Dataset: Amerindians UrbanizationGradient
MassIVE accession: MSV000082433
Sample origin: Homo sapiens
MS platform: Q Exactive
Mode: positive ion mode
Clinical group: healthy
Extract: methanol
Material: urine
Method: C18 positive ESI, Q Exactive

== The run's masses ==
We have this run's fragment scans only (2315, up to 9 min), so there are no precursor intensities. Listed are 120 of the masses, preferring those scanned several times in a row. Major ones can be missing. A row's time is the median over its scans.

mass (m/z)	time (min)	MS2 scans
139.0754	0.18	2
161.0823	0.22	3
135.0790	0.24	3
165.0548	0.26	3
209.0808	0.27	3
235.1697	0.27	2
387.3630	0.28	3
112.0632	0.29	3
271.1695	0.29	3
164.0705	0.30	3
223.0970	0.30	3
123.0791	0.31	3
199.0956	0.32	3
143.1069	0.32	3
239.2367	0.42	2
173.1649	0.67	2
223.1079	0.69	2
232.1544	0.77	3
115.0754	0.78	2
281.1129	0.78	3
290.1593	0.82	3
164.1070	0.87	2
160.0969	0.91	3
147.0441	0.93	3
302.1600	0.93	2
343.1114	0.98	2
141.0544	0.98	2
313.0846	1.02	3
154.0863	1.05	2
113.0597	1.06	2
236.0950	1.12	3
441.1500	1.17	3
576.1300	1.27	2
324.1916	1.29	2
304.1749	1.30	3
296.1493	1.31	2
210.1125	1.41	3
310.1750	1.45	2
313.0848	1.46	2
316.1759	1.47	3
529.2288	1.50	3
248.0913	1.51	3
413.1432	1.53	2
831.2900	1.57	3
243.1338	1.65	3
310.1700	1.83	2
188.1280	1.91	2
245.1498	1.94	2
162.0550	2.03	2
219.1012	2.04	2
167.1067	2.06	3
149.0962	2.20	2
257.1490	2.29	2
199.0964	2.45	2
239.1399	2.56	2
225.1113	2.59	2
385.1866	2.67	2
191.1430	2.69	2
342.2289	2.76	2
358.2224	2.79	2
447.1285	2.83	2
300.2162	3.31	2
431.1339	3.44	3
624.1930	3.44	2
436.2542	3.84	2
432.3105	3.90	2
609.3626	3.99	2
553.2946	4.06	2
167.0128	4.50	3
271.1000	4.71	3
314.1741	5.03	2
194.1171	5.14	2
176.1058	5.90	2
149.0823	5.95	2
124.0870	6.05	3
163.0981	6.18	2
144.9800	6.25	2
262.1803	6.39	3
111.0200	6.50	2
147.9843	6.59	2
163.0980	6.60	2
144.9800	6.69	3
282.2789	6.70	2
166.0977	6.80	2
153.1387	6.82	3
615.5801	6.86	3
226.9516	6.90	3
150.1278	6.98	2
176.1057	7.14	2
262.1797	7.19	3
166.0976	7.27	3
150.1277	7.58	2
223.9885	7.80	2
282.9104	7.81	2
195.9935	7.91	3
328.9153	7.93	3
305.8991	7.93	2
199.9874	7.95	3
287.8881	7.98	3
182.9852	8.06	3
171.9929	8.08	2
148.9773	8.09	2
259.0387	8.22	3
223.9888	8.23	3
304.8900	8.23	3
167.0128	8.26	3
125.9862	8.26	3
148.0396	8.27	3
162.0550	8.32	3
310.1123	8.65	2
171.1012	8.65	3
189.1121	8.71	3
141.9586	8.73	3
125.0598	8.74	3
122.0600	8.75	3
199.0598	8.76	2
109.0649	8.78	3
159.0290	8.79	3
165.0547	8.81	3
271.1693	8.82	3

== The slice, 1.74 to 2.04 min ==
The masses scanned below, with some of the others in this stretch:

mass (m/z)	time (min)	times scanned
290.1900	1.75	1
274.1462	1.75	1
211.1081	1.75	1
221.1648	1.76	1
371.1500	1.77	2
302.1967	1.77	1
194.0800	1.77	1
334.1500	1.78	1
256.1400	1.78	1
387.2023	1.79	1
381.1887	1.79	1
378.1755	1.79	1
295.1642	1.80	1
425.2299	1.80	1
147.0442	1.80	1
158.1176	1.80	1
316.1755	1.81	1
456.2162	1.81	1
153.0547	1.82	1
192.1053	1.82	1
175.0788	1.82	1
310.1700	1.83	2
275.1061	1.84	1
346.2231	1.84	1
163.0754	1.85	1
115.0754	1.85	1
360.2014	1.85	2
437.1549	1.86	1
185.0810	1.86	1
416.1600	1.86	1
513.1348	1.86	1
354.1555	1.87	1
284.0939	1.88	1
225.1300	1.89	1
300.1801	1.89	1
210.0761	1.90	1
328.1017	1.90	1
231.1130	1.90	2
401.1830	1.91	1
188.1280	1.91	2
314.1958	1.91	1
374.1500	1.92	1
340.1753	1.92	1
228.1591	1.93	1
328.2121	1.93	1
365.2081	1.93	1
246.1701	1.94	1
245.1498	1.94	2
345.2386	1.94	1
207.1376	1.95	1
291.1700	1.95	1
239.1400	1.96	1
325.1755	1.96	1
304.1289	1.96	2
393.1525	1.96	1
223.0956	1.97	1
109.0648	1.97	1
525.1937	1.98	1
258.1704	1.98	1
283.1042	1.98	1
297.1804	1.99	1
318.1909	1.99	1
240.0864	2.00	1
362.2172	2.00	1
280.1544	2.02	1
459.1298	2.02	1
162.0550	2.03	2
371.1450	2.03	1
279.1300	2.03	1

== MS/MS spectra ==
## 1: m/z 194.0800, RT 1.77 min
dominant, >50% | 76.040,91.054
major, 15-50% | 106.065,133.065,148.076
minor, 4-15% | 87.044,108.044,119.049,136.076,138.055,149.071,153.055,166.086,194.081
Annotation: Fragment formulas: 166.086 C9H12NO2+, 148.076 C9H10NO+, 133.065 C9H9O+, 106.065 C7H8N+, 91.054 C7H7+, 76.040 C2H6NO2+. Ion C10H12NO3+, likely [M+H]+ of C10H11NO3; structure open.
Possible structures for C10H11NO3 [M+H]+ (probability):
- Phenylacetylglycine, O=C(O)CNC(=O)Cc1ccccc1, p=27%
- other, p=73%

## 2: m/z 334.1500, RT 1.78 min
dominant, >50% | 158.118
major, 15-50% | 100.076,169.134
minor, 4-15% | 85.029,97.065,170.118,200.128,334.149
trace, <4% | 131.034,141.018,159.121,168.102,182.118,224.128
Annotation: Neutral losses: C6H8O6 to 158.118. Fragment formulas: 158.118 C8H16NO2+, 100.076 C5H10NO+, 85.029 C4H5O2+. Ion C14H24NO8+, likely [M+H]+ of C14H23NO8; structure open.

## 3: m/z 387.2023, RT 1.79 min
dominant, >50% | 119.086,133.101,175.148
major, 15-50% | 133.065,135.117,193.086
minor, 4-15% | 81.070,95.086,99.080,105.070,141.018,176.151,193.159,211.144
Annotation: Fragments: 193.086 C11H13O3+, 175.148 C13H19+, 133.101 C10H13+, 119.086 C9H11+. Ion C19H31O8+, likely [M+H]+ of C19H30O8; structure open.

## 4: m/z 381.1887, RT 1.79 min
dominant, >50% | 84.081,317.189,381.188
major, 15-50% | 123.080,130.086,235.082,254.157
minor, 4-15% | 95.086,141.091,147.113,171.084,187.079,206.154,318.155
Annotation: Low-mass fragments fit 147.113 C6H15N2O2+, 130.086 C6H12NO2+, 123.080 C8H11O+, 95.086 C7H11+, 84.081 C5H10N+. Formula candidates: C16H33N2O4S2+, score 0.09.

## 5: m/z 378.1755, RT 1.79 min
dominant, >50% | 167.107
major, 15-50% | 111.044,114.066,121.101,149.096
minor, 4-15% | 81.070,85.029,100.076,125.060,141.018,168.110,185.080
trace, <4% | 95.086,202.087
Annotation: Peaks explained: 167.107 C10H15O2+, 149.096 C10H13O+, 141.018 C6H5O4+, 125.060 C7H9O2+, 121.101 C9H13+, 111.044 C6H7O2+. Ion C16H28NO9+, likely [M+NH4]+ of C16H24O9; structure open.

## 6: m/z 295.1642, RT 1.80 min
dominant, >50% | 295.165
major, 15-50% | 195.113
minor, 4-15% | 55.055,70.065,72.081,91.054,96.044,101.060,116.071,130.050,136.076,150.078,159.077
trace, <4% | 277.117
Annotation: Ion formula probably C15H23N2O4+. A better scan would help confirm this.
Possible structures for C15H22N2O4 [M+H]+ (probability):
- H-Tyr-Ile-OH, CCC(C)C(NC(=O)C(N)Cc1ccc(O)cc1)C(=O)O, p=7%
- H-Tyr-Leu-OH, CC(C)CC(NC(=O)C(N)Cc1ccc(O)cc1)C(=O)O, p=6%
- other, p=87%

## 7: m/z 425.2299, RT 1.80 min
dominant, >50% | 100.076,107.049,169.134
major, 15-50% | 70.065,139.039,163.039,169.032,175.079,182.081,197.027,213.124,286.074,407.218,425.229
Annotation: Low-mass fragments fit 169.134 C9H17N2O+, 139.039 C7H7O3+, 107.049 C7H7O+, 100.076 C5H10NO+, 70.065 C4H8N+. Formula candidates: C22H29N6O3+, score 0.11.

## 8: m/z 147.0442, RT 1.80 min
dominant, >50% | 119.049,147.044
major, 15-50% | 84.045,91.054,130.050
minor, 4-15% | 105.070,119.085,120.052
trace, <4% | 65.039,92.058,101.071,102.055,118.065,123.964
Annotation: Assigned ions: 119.049 C8H7O+, 91.054 C7H7+. Ion formula C9H7O2+; adduct and structure open.

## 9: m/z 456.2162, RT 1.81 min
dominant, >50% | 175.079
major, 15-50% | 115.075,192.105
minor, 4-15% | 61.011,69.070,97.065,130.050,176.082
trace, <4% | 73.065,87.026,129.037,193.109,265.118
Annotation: Formula candidates: C21H34N3O6S+, score 0.68. Top candidate: [M+H]+ of C21H33N3O6S. Assuming C21H34N3O6S+: assigned ions: 192.105 C8H18NO2S+, 175.079 C8H15O2S+, 115.075 C6H11O2+, 69.070 C5H9+.

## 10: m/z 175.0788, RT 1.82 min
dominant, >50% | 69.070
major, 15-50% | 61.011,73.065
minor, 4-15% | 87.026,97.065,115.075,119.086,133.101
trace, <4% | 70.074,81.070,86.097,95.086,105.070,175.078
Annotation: Assigned ions: 73.065 C4H9O+, 69.070 C5H9+, 61.011 C2H5S+. Ion formula C8H15O2S+; adduct and structure open.

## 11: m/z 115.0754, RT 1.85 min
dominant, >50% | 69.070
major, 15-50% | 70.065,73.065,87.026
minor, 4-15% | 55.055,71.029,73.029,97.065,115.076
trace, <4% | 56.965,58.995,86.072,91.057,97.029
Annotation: Neutral losses: C2H2O to 73.065, CH2O2 to 69.070. Low-mass fragments fit 97.065 C6H9O+, 73.065 C4H9O+, 73.029 C3H5O2+, 70.065 C4H8N+, 69.070 C5H9+.

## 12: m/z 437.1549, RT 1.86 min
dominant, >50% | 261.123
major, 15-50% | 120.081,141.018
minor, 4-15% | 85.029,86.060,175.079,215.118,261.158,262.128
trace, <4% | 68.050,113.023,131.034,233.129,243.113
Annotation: Peaks explained: 261.123 C14H17N2O3+, 141.018 C6H5O4+, 120.081 C8H10N+. Ion C20H25N2O9+, likely [M+H]+ of C20H24N2O9; structure open.
Possible structures for C20H24N2O9 [M+H]+ (probability):
- O=C(O)C1OC(OC2CC3C(=O)NC(Cc4ccccc4)C(=O)N3C2)C(O)C(O)C1O (in silico), p=19%
- other, p=81%

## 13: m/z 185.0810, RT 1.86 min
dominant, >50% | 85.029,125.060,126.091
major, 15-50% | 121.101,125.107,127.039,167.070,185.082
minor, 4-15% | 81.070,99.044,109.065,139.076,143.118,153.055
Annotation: Ion formula C9H13O4+; adduct and structure open.

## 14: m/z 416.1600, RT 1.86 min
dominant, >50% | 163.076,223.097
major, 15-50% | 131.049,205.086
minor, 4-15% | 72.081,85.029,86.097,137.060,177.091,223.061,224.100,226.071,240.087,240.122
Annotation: Low-mass fragments fit 72.081 C4H10N+.

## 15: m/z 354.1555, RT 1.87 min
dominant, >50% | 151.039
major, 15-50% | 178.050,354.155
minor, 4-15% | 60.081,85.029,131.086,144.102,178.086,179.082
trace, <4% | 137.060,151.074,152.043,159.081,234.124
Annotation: Assigned ions: 178.086 C10H12NO2+, 178.050 C9H8NO3+, 151.039 C8H7O3+, 144.102 C7H14NO2+, 85.029 C4H5O2+, 60.081 C3H10N+. Ion C17H24NO7+, likely [M+H]+ of C17H23NO7; structure open.
Possible structures for C17H23NO7 [M+H]+ (probability):
- COc1cc(C(=O)CC(=O)OC(CC(=O)[O-])C[N+](C)(C)C)ccc1O (in silico), p=19%
- other, p=81%

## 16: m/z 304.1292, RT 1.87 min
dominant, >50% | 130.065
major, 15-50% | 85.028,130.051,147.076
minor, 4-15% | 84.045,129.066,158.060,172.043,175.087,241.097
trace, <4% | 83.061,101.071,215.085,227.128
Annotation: Assigned ions: 130.065 C9H8N+, 130.051 C5H8NO3+. [M+H]+ of C15H17N3O4, probably indol-3-ylacetylglutamine, NC(=O)CCC(NC(=O)Cc1c[nH]c2ccccc12)C(=O)O.
Possible structures for C15H17N3O4 [M+H]+ (probability):
- indol-3-ylacetylglutamine, NC(=O)CCC(NC(=O)Cc1c[nH]c2ccccc12)C(=O)O, p=71%
- other, p=29%

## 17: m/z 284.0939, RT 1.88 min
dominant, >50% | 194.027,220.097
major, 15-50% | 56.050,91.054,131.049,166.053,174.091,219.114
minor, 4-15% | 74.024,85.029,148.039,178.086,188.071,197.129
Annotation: Ion formula probably C13H18NO4S+. A better scan would help confirm this.
Possible structures for C13H17NO4S [M+H]+ (probability):
- 4-methylsulfinyl-2-[(2-phenylacetyl)amino]butanoic acid, CS(=O)CCC(NC(=O)Cc1ccccc1)C(=O)O (in silico), p=14%
- other, p=86%

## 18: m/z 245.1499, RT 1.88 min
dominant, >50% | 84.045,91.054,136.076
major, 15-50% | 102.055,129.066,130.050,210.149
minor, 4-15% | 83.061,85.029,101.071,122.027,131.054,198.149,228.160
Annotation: Peaks explained: 136.076 C8H10NO+, 84.045 C4H6NO+. [M+H]+ of C11H20N2O4; a weak lead is hexanoylglutamine, CCCCCC(=O)NC(CCC(N)=O)C(=O)O or something close to it.
Possible structures for C11H20N2O4 [M+H]+ (probability):
- hexanoylglutamine, CCCCCC(=O)NC(CCC(N)=O)C(=O)O, p=9%
- isocaproylglutamine, CC(C)CCC(=O)NC(CCC(N)=O)C(=O)O, p=3%
- other, p=88%

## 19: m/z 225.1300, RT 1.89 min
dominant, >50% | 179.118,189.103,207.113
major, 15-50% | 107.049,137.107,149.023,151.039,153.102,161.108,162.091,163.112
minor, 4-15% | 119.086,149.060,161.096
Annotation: Low-mass fragments fit 163.112 C11H15O+, 119.086 C9H11+, 107.049 C7H7O+.

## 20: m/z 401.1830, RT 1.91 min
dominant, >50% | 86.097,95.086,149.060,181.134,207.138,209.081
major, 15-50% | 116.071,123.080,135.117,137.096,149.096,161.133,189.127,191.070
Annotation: Formula candidates: C18H30N2O6P+, score 0.50. Top candidate: [M+H]+ of C18H29N2O6P. Assuming C18H30N2O6P+: fragments: 207.138 C13H19O2+, 95.086 C7H11+.

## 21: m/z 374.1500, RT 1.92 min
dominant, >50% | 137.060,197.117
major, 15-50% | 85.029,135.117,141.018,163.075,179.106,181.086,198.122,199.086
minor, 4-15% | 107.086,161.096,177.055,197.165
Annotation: Low-mass fragments fit 135.117 C10H15+, 107.086 C8H11+, 85.029 C4H5O2+.

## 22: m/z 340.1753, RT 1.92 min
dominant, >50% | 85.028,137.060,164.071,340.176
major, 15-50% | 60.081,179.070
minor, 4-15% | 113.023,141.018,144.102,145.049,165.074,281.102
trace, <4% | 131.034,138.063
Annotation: Ion C17H26NO6+, likely [M+H]+ of C17H25NO6; structure open.
Possible structures for C17H25NO6 [M+H]+ (probability):
- COc1cc(CCC(=O)OC(CC(=O)[O-])C[N+](C)(C)C)ccc1O (in silico), p=16%
- other, p=84%

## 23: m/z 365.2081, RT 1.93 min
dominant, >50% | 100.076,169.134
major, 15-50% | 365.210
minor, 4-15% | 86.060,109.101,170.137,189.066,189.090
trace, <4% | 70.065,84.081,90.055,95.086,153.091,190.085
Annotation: Low-mass fragments fit 169.134 C9H17N2O+, 100.076 C5H10NO+, 86.060 C4H8NO+. Formula candidates: C19H29N2O5+, score 0.15.

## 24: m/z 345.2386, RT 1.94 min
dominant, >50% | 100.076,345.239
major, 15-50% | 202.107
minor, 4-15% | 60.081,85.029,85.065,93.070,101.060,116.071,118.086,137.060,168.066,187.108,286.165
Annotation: Ion formula probably C17H33N2O5+. This ion alone may not settle the call.

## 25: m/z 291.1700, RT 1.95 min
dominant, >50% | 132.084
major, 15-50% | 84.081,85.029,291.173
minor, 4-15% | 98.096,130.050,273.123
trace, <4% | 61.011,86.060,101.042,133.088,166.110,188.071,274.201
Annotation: Low-mass fragments fit 130.050 C5H8NO3+, 98.096 C6H12N+, 85.029 C4H5O2+, 84.081 C5H10N+.

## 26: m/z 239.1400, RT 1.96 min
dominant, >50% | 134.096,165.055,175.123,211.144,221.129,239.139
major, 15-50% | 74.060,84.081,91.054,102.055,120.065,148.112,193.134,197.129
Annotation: Neutral losses: H2O to 221.129, CO to 211.144, CH2O2 to 193.134, CH2O2 + H2O to 175.123. Peaks explained: 221.129 C12H17N2O2+, 175.123 C11H15N2+, 134.096 C9H12N+. Ion C12H19N2O3+, likely [M+H]+ of C12H18N2O3; structure open.

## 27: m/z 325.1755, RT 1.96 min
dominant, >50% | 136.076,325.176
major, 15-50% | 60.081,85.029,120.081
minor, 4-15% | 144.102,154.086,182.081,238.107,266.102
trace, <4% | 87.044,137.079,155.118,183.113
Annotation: Ion formula probably C16H25N2O5+. A better scan would help confirm this.

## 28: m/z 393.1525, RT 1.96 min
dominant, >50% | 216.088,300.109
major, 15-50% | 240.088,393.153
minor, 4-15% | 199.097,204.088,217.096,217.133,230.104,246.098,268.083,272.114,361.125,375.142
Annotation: Fragments: 300.109 C14H14N5O3+, 240.088 C12H10N5O+, 230.104 C11H12N5O+, 216.088 C10H10N5O+. Tentatively COC(=O)NC(C(=O)OC)C(O)Cc1c(C)nc2n(C)c3nc[nH]c3c(=O)n12 (C16H20N6O6, [M+H]+).
Possible structures for C16H20N6O6 [M+H]+ (probability):
- COC(=O)NC(C(=O)OC)C(O)Cc1c(C)nc2n(C)c3nc[nH]c3c(=O)n12, p=66%
- COC(=O)NC(CC(O)c1c(C)nc2n(C)c3nc[nH]c3c(=O)n12)C(=O)OC (in silico), p=3%
- other, p=31%

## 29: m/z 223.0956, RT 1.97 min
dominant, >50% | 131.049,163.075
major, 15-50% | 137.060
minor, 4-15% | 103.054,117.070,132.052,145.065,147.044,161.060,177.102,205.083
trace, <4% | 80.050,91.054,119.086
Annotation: Neutral losses: C2H4O2 to 163.075. Fragments: 163.075 C10H11O2+, 145.065 C10H9O+, 137.060 C8H9O2+, 131.049 C9H7O+. Ion C12H15O4+, likely [M+H]+ of C12H14O4; structure open.
Possible structures for C12H14O4 [M+H]+ (probability):
- coniferyl acetate, COc1cc(C=CCOC(C)=O)ccc1O, p=11%
- other, p=89%

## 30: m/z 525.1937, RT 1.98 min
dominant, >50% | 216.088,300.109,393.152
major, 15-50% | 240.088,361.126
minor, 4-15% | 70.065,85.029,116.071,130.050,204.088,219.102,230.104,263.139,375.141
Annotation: Neutral losses: C5H8O4 to 393.152. Assigned ions: 263.139 C14H19N2O3+, 219.102 C13H15O3+, 216.088 C10H10N5O+, 204.088 C9H10N5O+, 116.071 C5H10NO2+, 70.065 C4H8N+. Tentatively COC(=O)NC(C(=O)OC)C(O)Cc1c(C)nc2n(C)c3c(ncn3C3OC(CO)C(O)C3O)c(=O)n12 (C21H28N6O10, [M+H]+). Class: Purine nucleosides.
Possible structures for C21H28N6O10 [M+H]+ (probability):
- COC(=O)NC(C(=O)OC)C(O)Cc1c(C)nc2n(C)c3c(ncn3C3OC(CO)C(O)C3O)c(=O)n12, p=58%
- other, p=42%

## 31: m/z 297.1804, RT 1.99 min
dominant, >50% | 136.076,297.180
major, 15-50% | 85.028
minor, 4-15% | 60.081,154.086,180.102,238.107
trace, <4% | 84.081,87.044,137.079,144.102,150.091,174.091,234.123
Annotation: Ion formula probably C15H25N2O4+. This ion alone may not settle the call.

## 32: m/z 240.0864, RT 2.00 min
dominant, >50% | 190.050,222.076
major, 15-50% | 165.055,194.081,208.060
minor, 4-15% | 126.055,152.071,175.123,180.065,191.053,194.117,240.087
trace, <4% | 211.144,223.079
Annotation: Ion formula C11H14NO5+; adduct and structure open.

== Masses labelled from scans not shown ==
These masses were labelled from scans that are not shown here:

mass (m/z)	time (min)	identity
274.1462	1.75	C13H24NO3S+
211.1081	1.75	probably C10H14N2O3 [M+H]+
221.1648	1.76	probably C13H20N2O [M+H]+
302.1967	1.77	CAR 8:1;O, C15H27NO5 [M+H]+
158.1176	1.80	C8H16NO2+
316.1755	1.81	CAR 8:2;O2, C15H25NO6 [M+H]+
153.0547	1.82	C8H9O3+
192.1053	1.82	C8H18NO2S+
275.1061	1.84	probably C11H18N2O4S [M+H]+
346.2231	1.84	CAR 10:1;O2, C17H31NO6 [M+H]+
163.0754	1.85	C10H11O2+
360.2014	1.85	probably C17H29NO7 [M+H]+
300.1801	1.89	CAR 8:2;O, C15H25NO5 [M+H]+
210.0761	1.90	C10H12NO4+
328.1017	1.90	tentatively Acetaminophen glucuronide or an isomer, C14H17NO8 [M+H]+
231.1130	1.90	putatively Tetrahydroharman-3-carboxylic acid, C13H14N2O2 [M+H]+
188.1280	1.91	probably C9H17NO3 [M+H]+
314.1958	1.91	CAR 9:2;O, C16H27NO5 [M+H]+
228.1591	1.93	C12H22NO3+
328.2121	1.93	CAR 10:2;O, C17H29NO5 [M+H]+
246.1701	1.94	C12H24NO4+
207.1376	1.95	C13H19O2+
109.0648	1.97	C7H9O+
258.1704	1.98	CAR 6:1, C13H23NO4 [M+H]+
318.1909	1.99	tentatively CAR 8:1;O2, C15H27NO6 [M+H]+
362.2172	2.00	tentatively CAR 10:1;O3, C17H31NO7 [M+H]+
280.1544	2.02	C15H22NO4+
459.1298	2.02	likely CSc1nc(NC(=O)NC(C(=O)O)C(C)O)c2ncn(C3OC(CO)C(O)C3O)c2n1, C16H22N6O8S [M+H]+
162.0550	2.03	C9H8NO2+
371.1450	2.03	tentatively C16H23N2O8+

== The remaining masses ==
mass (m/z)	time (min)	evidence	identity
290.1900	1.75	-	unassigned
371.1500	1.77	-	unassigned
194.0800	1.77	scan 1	probably C10H11NO3 [M+H]+
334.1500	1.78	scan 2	probably C14H23NO8 [M+H]+
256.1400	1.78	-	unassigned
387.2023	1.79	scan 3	probably C19H30O8 [M+H]+
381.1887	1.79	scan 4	unassigned
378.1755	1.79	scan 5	probably C16H24O9 [M+NH4]+
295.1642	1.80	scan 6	tentatively C15H23N2O4+
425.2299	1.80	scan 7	unassigned
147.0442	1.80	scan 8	C9H7O2+
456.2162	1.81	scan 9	unassigned
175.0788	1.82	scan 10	C8H15O2S+
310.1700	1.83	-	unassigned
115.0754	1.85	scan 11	unassigned
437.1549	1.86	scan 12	probably C20H24N2O9 [M+H]+
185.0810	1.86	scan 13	C9H13O4+
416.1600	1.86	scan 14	unassigned
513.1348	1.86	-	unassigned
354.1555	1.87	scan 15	probably C17H23NO7 [M+H]+
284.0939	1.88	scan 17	tentatively C13H18NO4S+
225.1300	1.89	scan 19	unassigned
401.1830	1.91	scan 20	unassigned
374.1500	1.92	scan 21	unassigned
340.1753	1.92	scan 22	probably C17H25NO6 [M+H]+
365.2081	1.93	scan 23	unassigned
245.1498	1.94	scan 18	tentatively hexanoylglutamine or an isomer, C11H20N2O4 [M+H]+
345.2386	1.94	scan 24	tentatively C17H33N2O5+
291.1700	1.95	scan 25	unassigned
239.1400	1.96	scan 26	probably C12H18N2O3 [M+H]+
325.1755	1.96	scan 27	tentatively C16H25N2O5+
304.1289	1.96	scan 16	likely indol-3-ylacetylglutamine, C15H17N3O4 [M+H]+
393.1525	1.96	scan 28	tentatively COC(=O)NC(C(=O)OC)C(O)Cc1c(C)nc2n(C)c3nc[nH]c3c(=O)n12, C16H20N6O6 [M+H]+
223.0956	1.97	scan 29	probably C12H14O4 [M+H]+
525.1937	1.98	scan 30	tentatively COC(=O)NC(C(=O)OC)C(O)Cc1c(C)nc2n(C)c3c(ncn3C3OC(CO)C(O)C3O)c(=O)n12, C21H28N6O10 [M+H]+
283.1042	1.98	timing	probably [M+2Na-H]+ of the molecule that gives 239.1400 (C12H18N2O3)
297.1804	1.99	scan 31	tentatively C15H25N2O4+
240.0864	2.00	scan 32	C11H14NO5+
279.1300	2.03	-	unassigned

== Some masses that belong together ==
- At 1.96 min, 2 masses probably come from one molecule, C12H18N2O3: 239.1400 [M+H]+ and 283.1042 [M+2Na-H]+.